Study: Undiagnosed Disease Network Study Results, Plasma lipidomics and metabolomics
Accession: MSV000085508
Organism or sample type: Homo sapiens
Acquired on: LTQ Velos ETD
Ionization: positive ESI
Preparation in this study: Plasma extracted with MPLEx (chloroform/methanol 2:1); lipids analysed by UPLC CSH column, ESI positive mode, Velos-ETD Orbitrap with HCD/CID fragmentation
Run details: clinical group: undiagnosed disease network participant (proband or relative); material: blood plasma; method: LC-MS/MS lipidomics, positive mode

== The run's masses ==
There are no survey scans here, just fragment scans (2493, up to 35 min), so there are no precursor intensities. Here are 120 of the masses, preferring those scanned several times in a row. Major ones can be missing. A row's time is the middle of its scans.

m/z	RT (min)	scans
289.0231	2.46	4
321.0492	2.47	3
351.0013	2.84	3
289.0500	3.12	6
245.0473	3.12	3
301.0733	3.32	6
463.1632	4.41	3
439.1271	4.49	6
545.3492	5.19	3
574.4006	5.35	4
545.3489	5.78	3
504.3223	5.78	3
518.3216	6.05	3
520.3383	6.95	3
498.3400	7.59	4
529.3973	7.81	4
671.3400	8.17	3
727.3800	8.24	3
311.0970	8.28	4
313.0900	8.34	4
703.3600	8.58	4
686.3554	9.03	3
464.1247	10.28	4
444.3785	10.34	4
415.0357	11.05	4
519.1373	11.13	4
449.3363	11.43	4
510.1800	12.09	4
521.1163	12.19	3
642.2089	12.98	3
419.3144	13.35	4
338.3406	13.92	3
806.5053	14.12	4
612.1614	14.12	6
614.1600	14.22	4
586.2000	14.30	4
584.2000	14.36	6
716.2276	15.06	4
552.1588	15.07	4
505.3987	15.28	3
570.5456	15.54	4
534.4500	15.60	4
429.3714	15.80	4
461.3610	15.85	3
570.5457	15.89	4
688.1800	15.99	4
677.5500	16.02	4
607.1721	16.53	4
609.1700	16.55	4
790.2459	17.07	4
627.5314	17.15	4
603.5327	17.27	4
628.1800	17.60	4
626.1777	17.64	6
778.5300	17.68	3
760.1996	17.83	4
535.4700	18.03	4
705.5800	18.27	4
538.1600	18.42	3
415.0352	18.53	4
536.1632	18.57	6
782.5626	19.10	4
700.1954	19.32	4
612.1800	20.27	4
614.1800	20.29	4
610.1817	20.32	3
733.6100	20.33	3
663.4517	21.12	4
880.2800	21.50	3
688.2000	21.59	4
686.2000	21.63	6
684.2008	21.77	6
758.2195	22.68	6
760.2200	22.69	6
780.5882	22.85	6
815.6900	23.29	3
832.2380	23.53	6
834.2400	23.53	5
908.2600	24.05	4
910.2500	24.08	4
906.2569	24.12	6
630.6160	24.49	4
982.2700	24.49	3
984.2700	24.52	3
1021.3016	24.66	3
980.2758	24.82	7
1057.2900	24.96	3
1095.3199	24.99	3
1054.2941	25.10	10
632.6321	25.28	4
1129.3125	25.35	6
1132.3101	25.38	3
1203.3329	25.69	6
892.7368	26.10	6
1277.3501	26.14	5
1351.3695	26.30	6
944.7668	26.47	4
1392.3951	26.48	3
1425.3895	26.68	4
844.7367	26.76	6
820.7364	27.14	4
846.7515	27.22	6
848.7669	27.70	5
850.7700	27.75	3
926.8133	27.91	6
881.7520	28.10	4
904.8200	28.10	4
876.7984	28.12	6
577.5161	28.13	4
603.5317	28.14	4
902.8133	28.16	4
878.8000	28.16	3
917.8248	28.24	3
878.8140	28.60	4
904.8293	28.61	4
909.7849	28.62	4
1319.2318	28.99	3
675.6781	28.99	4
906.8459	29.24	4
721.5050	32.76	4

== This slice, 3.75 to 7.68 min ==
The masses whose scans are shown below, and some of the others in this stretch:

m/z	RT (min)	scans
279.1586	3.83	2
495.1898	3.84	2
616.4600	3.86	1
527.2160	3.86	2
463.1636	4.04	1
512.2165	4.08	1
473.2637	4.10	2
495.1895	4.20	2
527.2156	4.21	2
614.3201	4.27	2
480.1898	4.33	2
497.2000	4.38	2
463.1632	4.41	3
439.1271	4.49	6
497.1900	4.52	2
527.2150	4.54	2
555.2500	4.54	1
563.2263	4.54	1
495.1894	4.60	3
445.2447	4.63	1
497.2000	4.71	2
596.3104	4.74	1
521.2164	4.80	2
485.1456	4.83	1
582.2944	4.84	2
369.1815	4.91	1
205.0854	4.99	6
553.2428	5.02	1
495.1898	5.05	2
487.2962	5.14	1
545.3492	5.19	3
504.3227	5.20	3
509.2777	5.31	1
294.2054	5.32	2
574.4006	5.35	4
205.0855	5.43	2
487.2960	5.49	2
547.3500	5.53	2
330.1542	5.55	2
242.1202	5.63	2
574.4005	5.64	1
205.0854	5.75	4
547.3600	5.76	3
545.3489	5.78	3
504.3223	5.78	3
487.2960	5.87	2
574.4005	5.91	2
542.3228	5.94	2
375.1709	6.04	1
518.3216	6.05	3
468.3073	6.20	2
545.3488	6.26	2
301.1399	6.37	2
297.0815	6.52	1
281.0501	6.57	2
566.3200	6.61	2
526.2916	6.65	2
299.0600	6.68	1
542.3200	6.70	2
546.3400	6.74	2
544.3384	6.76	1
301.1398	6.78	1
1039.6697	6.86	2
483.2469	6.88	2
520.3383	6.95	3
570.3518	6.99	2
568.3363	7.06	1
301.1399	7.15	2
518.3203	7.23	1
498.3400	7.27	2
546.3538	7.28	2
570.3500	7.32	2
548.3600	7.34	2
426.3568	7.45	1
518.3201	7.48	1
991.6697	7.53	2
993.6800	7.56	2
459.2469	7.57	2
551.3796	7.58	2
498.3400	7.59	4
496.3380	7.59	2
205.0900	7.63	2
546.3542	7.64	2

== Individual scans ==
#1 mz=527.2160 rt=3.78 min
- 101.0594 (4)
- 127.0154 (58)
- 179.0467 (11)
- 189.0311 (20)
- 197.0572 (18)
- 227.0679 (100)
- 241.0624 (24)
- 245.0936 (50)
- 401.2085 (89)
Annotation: Ion C22H41O10P2+, likely [M+H]+ of C22H40O10P2; structure open. Confidence 0.81.
Assigned peaks: 101.0594 C5H9O2+ | 127.0154 C2H8O4P+ | 179.0467 C6H12O4P+ | 189.0311 C7H10O4P+ | 197.0572 C6H14O5P+ | 227.0679 C7H16O6P+ | 241.0624 C11H14O4P+ | 245.0936 C11H18O4P+ | 401.2085 C20H34O6P+
Structure candidates for C22H40O10P2 [M+H]+, most likely first: 0.14 COP(=O)(OC)OCC(CO)(CO)COP(=O)(OC)Oc1ccc(C(C)(C)C)cc1C(C)(C)C (in silico) | 0.86 other

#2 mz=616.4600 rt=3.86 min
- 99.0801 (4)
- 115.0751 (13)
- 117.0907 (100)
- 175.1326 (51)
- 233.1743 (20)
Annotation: [M+NH4]+ of C30H62O11: PPG (10), CC(O)COC(C)COC(C)COC(C)COC(C)COC(C)COC(C)COC(C)COC(C)COC(C)CO, or an isomer much like it. Confidence 0.95. Class: Organooxygen compounds.
Assigned peaks: 99.0801 C6H11O+ | 115.0751 C6H11O2+ | 117.0907 C6H13O2+ | 175.1326 C9H19O3+ | 233.1743 C12H25O4+
Structure candidates for C30H62O11 [M+NH4]+, most likely first: 0.48 PPG (10), CC(O)COC(C)COC(C)COC(C)COC(C)COC(C)COC(C)COC(C)COC(C)COC(C)CO | 0.10 CC(O)COC(C)COC(C)COC(C)COC(C)COCC(C)OCC(C)OCC(C)OCC(C)OCC(C)O | 0.42 other

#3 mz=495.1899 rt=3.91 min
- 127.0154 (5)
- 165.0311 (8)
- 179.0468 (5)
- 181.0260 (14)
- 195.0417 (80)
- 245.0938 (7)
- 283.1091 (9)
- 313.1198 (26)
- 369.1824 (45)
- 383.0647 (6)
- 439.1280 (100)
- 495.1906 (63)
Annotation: Mass differences fit C4H8 to 439.1280. Formula candidates: C21H37O9P2+ 0.59. If right, neutral C21H36O9P2, [M+H]+. Assuming C21H37O9P2+: assigned ions: 439.1280 C17H29O9P2+, 383.0647 C13H21O9P2+, 369.1824 C19H30O5P+, 313.1198 C15H22O5P+, 283.1091 C14H20O4P+, 245.0938 C11H18O4P+, 195.0417 C6H12O5P+, 181.0260 C5H10O5P+, 179.0468 C6H12O4P+, 165.0311 C5H10O4P+, 127.0154 C2H8O4P+.

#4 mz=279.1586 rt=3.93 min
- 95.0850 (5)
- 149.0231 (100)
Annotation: [M+H]+ of C16H22O4; a weak lead is Dibutyl phthalate, CCCCOC(=O)c1ccccc1C(=O)OCCCC or something close to it. Confidence 0.51. Class: Benzene and substituted derivatives.
Assigned peaks: 95.0850 C7H11+ | 149.0231 C8H5O3+

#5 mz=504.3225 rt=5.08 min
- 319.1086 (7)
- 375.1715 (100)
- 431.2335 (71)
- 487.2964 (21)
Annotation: Ion formula probably C29H47NO4P+. Confidence 0.59.
Assigned peaks: 319.1086 C17H20O4P+ | 375.1715 C21H28O4P+ | 431.2335 C25H36O4P+ (C4H11N lost) | 487.2964 C29H44O4P+ (NH3 lost)
Structure candidates for C29H43O4P [M+NH4]+, most likely first: 0.47 CC(C)(C)c1cc2c(c(C(C)(C)C)c1)OP(=O)(O)Oc1c(cc(C(C)(C)C)cc1C(C)(C)C)C2 | 0.53 other

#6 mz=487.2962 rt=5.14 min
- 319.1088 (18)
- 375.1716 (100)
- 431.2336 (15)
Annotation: Tentatively CC(C)(C)c1cc2c(c(C(C)(C)C)c1)OP(=O)(O)Oc1c(cc(C(C)(C)C)cc1C(C)(C)C)C2 (C29H43O4P, [M+H]+). Confidence 0.54. Class: Organic phosphoric acids and derivatives.
Assigned peaks: 319.1088 C17H20O4P+ | 375.1716 C21H28O4P+ | 431.2336 C25H36O4P+ (C4H8 lost)
Structure candidates for C29H43O4P [M+H]+, most likely first: 0.54 CC(C)(C)c1cc2c(c(C(C)(C)C)c1)OP(=O)(O)Oc1c(cc(C(C)(C)C)cc1C(C)(C)C)C2 | 0.04 CC(C)(C)c1ccc2c(C(C)(C)C)c1Cc1c(C(C)(C)C)ccc(c1C(C)(C)C)OP(=O)(O)O2 | 0.04 COP1(=O)Oc2c(cc(C(C)(C)C)cc2C(C)(C)C)-c2cc(C(C)(C)C)cc(C(C)(C)C)c2O1 | 0.04 CC(C)(C)c1cc2c(c(C(C)(C)C)c1)Cc1c(cc(C(C)(C)C)cc1C(C)(C)C)OP(=O)(O)O2 | 0.34 other

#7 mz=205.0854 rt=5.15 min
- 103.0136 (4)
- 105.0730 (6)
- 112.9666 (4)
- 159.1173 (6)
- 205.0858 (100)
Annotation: Ion formula probably C12H13O3+. This scan alone may not settle the call.

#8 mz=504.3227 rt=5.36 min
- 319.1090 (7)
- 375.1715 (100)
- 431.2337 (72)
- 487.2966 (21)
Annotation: This mass peaks at the same time as that of scan 6, and together they fit one molecule, C29H43O4P, as [M+H]+ there and [M+NH4]+ here. That would make the ion C29H47NO4P+.
Assigned peaks: 319.1090 C17H20O4P+ | 375.1715 C21H28O4P+ | 431.2337 C25H36O4P+ (C4H11N lost) | 487.2966 C29H44O4P+ (NH3 lost)
Structure candidates for C29H43O4P [M+NH4]+, most likely first: 0.47 CC(C)(C)c1cc2c(c(C(C)(C)C)c1)OP(=O)(O)Oc1c(cc(C(C)(C)C)cc1C(C)(C)C)C2 | 0.53 other

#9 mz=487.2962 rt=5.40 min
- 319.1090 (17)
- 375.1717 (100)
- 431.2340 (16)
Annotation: Tentatively CC(C)(C)c1cc2c(c(C(C)(C)C)c1)OP(=O)(O)Oc1c(cc(C(C)(C)C)cc1C(C)(C)C)C2 (C29H43O4P, [M+H]+). Confidence 0.53. Class: Organic phosphoric acids and derivatives.
Assigned peaks: 319.1090 C17H20O4P+ | 375.1717 C21H28O4P+ | 431.2340 C25H36O4P+ (C4H8 lost)
Structure candidates for C29H43O4P [M+H]+, most likely first: 0.53 CC(C)(C)c1cc2c(c(C(C)(C)C)c1)OP(=O)(O)Oc1c(cc(C(C)(C)C)cc1C(C)(C)C)C2 | 0.04 CC(C)(C)c1ccc2c(C(C)(C)C)c1Cc1c(C(C)(C)C)ccc(c1C(C)(C)C)OP(=O)(O)O2 | 0.04 COP1(=O)Oc2c(cc(C(C)(C)C)cc2C(C)(C)C)-c2cc(C(C)(C)C)cc(C(C)(C)C)c2O1 | 0.04 CC(C)(C)c1cc2c(c(C(C)(C)C)c1)Cc1c(cc(C(C)(C)C)cc1C(C)(C)C)OP(=O)(O)O2 | 0.35 other

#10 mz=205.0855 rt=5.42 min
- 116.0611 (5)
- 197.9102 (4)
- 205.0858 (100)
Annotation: Ion formula probably C12H13O3+. This scan alone may not settle the call. Confidence 0.70.
Assigned peaks: 116.0611 C9H8+• | 205.0858 precursor

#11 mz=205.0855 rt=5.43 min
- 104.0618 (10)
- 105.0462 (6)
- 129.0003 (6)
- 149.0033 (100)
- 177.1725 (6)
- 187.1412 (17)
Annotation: Ion formula probably C12H13O3+. This scan alone may not settle the call. Much of the strong signal is not assigned to this ion.

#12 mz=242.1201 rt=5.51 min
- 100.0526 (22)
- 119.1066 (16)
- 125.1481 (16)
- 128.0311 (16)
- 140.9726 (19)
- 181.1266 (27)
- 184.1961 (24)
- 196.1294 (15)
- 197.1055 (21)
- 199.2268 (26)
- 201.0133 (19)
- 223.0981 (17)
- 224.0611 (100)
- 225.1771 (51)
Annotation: Ion formula probably C12H20NO2S+. This scan alone may not settle the call. Much of the strong signal is not assigned to this ion.

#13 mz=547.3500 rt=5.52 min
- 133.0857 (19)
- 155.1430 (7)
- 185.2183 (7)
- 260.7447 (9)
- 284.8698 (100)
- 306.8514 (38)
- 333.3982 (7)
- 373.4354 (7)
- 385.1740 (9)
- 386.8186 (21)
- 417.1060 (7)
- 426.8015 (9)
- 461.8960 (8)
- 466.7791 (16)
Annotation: Small ions: 155.1430 C10H19O+, 133.0857 C6H13O3+. Possible markers: 133.0857 (polyethylene glycol unit).

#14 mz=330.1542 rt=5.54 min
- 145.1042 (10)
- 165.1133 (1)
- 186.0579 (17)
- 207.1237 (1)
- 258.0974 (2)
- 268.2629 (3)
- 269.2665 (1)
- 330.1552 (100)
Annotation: Formula candidates: C16H28NO2S2+ 0.85. If right, neutral C16H27NO2S2, [M+H]+. Assuming C16H28NO2S2+: assigned product ions: 258.0974 C12H20NOS2+, 207.1237 C10H23S2+, 186.0579 C8H12NO2S+, 145.1042 C8H17S+.

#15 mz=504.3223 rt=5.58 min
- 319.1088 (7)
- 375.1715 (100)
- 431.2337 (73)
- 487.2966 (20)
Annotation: Ion formula probably C29H47NO4P+. Confidence 0.59.
Assigned peaks: 319.1088 C17H20O4P+ | 375.1715 C21H28O4P+ | 431.2337 C25H36O4P+ (C4H11N lost) | 487.2966 C29H44O4P+ (NH3 lost)
Structure candidates for C29H43O4P [M+NH4]+, most likely first: 0.47 CC(C)(C)c1cc2c(c(C(C)(C)C)c1)OP(=O)(O)Oc1c(cc(C(C)(C)C)cc1C(C)(C)C)C2 | 0.53 other

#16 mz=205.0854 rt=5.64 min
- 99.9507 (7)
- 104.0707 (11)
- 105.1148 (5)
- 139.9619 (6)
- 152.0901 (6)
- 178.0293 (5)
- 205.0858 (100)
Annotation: Ion formula probably C12H13O3+. This scan alone may not settle the call.

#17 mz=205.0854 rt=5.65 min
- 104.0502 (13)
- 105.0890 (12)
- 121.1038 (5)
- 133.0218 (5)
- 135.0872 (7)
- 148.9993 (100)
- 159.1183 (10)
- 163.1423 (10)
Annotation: Ion formula probably C12H13O3+. This scan alone may not settle the call. Much of the strong signal is not assigned to this ion.

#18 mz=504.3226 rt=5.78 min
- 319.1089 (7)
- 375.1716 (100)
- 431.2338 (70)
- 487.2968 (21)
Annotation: Ion formula probably C29H47NO4P+. Confidence 0.59.
Assigned peaks: 319.1089 C17H20O4P+ | 375.1716 C21H28O4P+ | 431.2338 C25H36O4P+ (C4H11N lost) | 487.2968 C29H44O4P+ (NH3 lost)
Structure candidates for C29H43O4P [M+NH4]+, most likely first: 0.47 CC(C)(C)c1cc2c(c(C(C)(C)C)c1)OP(=O)(O)Oc1c(cc(C(C)(C)C)cc1C(C)(C)C)C2 | 0.53 other

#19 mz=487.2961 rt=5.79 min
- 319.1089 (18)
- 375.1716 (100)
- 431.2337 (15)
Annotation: Tentatively CC(C)(C)c1cc2c(c(C(C)(C)C)c1)OP(=O)(O)Oc1c(cc(C(C)(C)C)cc1C(C)(C)C)C2 (C29H43O4P, [M+H]+). Confidence 0.54. Class: Organic phosphoric acids and derivatives.
Assigned peaks: 319.1089 C17H20O4P+ | 375.1716 C21H28O4P+ | 431.2337 C25H36O4P+ (C4H8 lost)
Structure candidates for C29H43O4P [M+H]+, most likely first: 0.54 CC(C)(C)c1cc2c(c(C(C)(C)C)c1)OP(=O)(O)Oc1c(cc(C(C)(C)C)cc1C(C)(C)C)C2 | 0.04 CC(C)(C)c1ccc2c(C(C)(C)C)c1Cc1c(C(C)(C)C)ccc(c1C(C)(C)C)OP(=O)(O)O2 | 0.04 COP1(=O)Oc2c(cc(C(C)(C)C)cc2C(C)(C)C)-c2cc(C(C)(C)C)cc(C(C)(C)C)c2O1 | 0.04 CC(C)(C)c1cc2c(c(C(C)(C)C)c1)Cc1c(cc(C(C)(C)C)cc1C(C)(C)C)OP(=O)(O)O2 | 0.34 other

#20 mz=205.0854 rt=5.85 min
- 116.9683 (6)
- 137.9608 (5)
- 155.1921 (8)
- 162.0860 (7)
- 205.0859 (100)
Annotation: Ion formula probably C12H13O3+.

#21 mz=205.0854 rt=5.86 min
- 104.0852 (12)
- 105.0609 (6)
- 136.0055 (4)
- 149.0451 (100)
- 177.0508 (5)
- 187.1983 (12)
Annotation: Ion formula probably C12H13O3+. This scan alone may not settle the call. Much of the strong signal is not assigned to this ion.

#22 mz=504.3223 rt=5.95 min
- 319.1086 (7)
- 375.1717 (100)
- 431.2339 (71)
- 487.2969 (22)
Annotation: Ion formula probably C29H47NO4P+. Confidence 0.59.
Assigned peaks: 319.1086 C17H20O4P+ | 375.1717 C21H28O4P+ | 431.2339 C25H36O4P+ (C4H11N lost) | 487.2969 C29H44O4P+ (NH3 lost)
Structure candidates for C29H43O4P [M+NH4]+, most likely first: 0.47 CC(C)(C)c1cc2c(c(C(C)(C)C)c1)OP(=O)(O)Oc1c(cc(C(C)(C)C)cc1C(C)(C)C)C2 | 0.53 other

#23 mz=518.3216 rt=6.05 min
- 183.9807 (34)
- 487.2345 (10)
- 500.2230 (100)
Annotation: Ion formula C26H49NO7P+; adduct and structure open. This scan alone may not settle the call. Much of the strong signal is not assigned to this ion.

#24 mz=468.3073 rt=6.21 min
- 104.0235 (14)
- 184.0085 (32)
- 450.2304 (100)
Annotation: Ion formula C22H47NO7P+; adduct and structure open. This scan alone may not settle the call. Much of the strong signal is not assigned to this ion.

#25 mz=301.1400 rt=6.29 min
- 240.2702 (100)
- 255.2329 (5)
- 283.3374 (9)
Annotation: Ion formula probably C16H22NaO4+. Much of the strong signal is not assigned to this ion.

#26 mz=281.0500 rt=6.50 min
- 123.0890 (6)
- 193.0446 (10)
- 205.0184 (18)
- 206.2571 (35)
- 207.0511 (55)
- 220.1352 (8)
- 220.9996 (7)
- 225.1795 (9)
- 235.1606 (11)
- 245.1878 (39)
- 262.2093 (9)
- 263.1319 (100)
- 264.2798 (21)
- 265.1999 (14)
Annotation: Mass differences fit C2H2O3 to 207.0511.

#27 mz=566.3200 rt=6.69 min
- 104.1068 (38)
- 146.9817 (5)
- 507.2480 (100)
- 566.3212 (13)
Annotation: Probably LPC 20:4, C28H50NO7P, as [M+Na]+. Confidence 0.89.
Assigned peaks: 104.1068 C5H14NO+ | 146.9817 C2H5NaO4P+ | 507.2480 C25H41NaO7P+ (C3H9N lost) | 566.3212 precursor

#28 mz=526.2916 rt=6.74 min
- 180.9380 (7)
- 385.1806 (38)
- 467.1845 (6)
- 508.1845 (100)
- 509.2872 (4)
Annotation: Ion formula probably C30H36N7O2+. This scan alone may not settle the call.

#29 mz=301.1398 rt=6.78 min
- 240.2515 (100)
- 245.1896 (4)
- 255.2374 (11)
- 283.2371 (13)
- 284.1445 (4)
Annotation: Ion formula C16H22NaO4+; adduct and structure open. Another ion of the same compound would help confirm this. Much of the strong signal is not assigned to this ion.

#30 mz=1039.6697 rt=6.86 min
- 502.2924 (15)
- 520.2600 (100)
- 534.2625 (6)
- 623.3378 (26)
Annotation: Ion formula probably C52H101N2O14P2+. This scan alone may not settle the call. Much of the strong signal is not assigned to this ion.

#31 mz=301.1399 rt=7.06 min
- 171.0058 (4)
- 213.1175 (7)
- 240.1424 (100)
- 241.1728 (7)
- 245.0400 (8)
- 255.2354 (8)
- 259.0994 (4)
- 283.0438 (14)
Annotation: Ion formula C16H22NaO4+; adduct and structure open. Another ion of the same compound would help confirm this.

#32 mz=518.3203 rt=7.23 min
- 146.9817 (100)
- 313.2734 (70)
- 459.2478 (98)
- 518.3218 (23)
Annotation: A weak lead: LPC 16:0, C24H50NO7P, [M+Na]+. Confidence 0.64.
Assigned peaks: 146.9817 C2H5NaO4P+ | 313.2734 C19H37O3+ | 459.2478 C21H41NaO7P+ (C3H9N lost) | 518.3218 precursor

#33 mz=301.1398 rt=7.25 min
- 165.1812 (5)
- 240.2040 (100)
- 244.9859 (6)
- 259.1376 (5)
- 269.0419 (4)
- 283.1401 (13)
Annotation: Ion formula C16H22NaO4+; adduct and structure open. Another ion of the same compound would help confirm this.

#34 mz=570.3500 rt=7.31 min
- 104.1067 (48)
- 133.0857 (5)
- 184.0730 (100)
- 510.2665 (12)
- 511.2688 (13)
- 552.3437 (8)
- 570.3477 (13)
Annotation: Small ions: 133.0857 C6H13O3+, 104.1067 C5H14NO+. Possible markers: 104.1067 (choline). Formula candidates: C28H54NNaO7P+ 0.16.

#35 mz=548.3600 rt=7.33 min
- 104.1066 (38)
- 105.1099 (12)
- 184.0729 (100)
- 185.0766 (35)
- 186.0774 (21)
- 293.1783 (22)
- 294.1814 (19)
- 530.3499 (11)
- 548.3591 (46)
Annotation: A weak lead: LPC 20:3, C28H52NO7P, [M+H]+. What was isolated is the M+2 isotope of that ion. Confidence 0.62.

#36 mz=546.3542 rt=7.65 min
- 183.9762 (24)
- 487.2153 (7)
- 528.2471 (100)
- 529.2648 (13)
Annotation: Ion formula C28H53NO7P+; adduct and structure open. This scan alone may not settle the call. Much of the strong signal is not assigned to this ion.

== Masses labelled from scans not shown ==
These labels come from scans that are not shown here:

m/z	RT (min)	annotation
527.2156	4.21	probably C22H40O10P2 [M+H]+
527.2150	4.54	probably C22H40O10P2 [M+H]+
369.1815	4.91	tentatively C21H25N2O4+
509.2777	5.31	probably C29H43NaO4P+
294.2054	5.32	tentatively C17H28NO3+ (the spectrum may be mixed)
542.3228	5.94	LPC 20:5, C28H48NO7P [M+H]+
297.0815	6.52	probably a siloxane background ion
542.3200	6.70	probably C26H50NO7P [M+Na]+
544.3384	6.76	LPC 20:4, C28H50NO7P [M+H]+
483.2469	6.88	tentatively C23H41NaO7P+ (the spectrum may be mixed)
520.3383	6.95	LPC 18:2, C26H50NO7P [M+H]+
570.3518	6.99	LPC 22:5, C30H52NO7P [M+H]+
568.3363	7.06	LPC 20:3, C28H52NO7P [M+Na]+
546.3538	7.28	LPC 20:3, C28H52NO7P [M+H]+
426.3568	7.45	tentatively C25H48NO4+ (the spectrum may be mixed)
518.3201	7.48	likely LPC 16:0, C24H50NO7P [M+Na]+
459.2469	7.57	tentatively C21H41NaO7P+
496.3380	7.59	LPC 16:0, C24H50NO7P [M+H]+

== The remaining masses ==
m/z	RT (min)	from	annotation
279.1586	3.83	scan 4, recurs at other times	tentatively Dibutyl phthalate or an isomer, C16H22O4 [M+H]+, usually a lab contaminant (perhaps background, or a peak's tail)
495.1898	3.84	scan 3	unassigned
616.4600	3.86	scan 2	PPG (10) or an isomer, C30H62O11 [M+NH4]+, usually a lab contaminant
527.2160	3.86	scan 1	probably C22H40O10P2 [M+H]+
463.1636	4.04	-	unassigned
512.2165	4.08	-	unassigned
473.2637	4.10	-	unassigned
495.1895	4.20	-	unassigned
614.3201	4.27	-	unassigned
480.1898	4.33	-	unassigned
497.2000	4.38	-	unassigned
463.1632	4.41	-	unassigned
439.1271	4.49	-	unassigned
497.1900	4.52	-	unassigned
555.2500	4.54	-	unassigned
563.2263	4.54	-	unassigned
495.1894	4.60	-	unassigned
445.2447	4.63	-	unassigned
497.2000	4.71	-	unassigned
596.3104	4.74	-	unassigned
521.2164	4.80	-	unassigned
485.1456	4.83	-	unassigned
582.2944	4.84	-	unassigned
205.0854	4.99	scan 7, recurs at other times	tentatively C12H13O3+ (perhaps background, or a peak's tail)
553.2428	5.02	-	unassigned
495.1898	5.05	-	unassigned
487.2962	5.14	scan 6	tentatively CC(C)(C)c1cc2c(c(C(C)(C)C)c1)OP(=O)(O)Oc1c(cc(C(C)(C)C)cc1C(C)(C)C)C2, C29H43O4P [M+H]+, usually a lab contaminant
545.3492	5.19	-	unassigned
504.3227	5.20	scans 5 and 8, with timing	probably [M+NH4]+ of the molecule that gives 487.2962 (C29H43O4P), usually a lab contaminant
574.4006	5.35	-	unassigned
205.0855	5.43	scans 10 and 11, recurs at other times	tentatively C12H13O3+ (perhaps background, or a peak's tail)
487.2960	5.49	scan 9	tentatively CC(C)(C)c1cc2c(c(C(C)(C)C)c1)OP(=O)(O)Oc1c(cc(C(C)(C)C)cc1C(C)(C)C)C2, C29H43O4P [M+H]+, usually a lab contaminant
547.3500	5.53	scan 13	unassigned
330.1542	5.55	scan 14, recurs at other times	unassigned (perhaps background, or a peak's tail)
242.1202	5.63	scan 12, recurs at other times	tentatively C12H20NO2S+ (the spectrum may be mixed) (perhaps background, or a peak's tail)
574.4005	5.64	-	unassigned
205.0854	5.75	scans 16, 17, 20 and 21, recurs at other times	tentatively C12H13O3+ (perhaps background, or a peak's tail)
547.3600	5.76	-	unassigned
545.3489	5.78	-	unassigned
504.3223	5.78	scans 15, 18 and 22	tentatively C29H47NO4P+
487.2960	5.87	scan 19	tentatively CC(C)(C)c1cc2c(c(C(C)(C)C)c1)OP(=O)(O)Oc1c(cc(C(C)(C)C)cc1C(C)(C)C)C2, C29H43O4P [M+H]+, usually a lab contaminant
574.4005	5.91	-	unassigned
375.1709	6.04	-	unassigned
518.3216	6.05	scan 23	probably C26H49NO7P+ (the spectrum may be mixed)
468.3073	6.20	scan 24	probably C22H47NO7P+ (the spectrum may be mixed)
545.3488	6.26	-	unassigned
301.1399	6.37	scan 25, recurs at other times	tentatively C16H22NaO4+ (the spectrum may be mixed) (perhaps background, or a peak's tail)
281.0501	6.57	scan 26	unassigned
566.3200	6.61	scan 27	likely LPC 20:4, C28H50NO7P [M+Na]+
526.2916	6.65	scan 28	tentatively C30H36N7O2+
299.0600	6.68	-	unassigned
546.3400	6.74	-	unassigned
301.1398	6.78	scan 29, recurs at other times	probably C16H22NaO4+ (the spectrum may be mixed) (perhaps background, or a peak's tail)
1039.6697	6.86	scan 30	tentatively C52H101N2O14P2+ (the spectrum may be mixed)
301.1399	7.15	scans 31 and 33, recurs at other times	probably C16H22NaO4+ (perhaps background, or a peak's tail)
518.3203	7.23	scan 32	tentatively LPC 16:0, C24H50NO7P [M+Na]+
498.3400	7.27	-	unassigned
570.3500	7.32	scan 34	unassigned
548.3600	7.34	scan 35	perhaps an isotope peak of C28H53NO7P+
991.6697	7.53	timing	probably [2M+H]+ of the molecule that gives 496.3380 (LPC 16:0)
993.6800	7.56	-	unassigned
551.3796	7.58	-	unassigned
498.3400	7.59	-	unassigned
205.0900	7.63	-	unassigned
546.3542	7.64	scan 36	probably C28H53NO7P+ (the spectrum may be mixed)

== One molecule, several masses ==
- At 5.14 min, 2 masses probably come from one molecule, tentatively CC(C)(C)c1cc2c(c(C(C)(C)C)c1)OP(=O)(O)Oc1c(cc(C(C)(C)C)cc1C(C)(C)C)C2 (C29H43O4P), usually a lab contaminant: 487.2962 [M+H]+ and 504.3227 [M+NH4]+.
- At 7.59 min, 2 masses probably come from one molecule, LPC 16:0 (C24H50NO7P): 496.3380 [M+H]+ and 991.6697 [2M+H]+.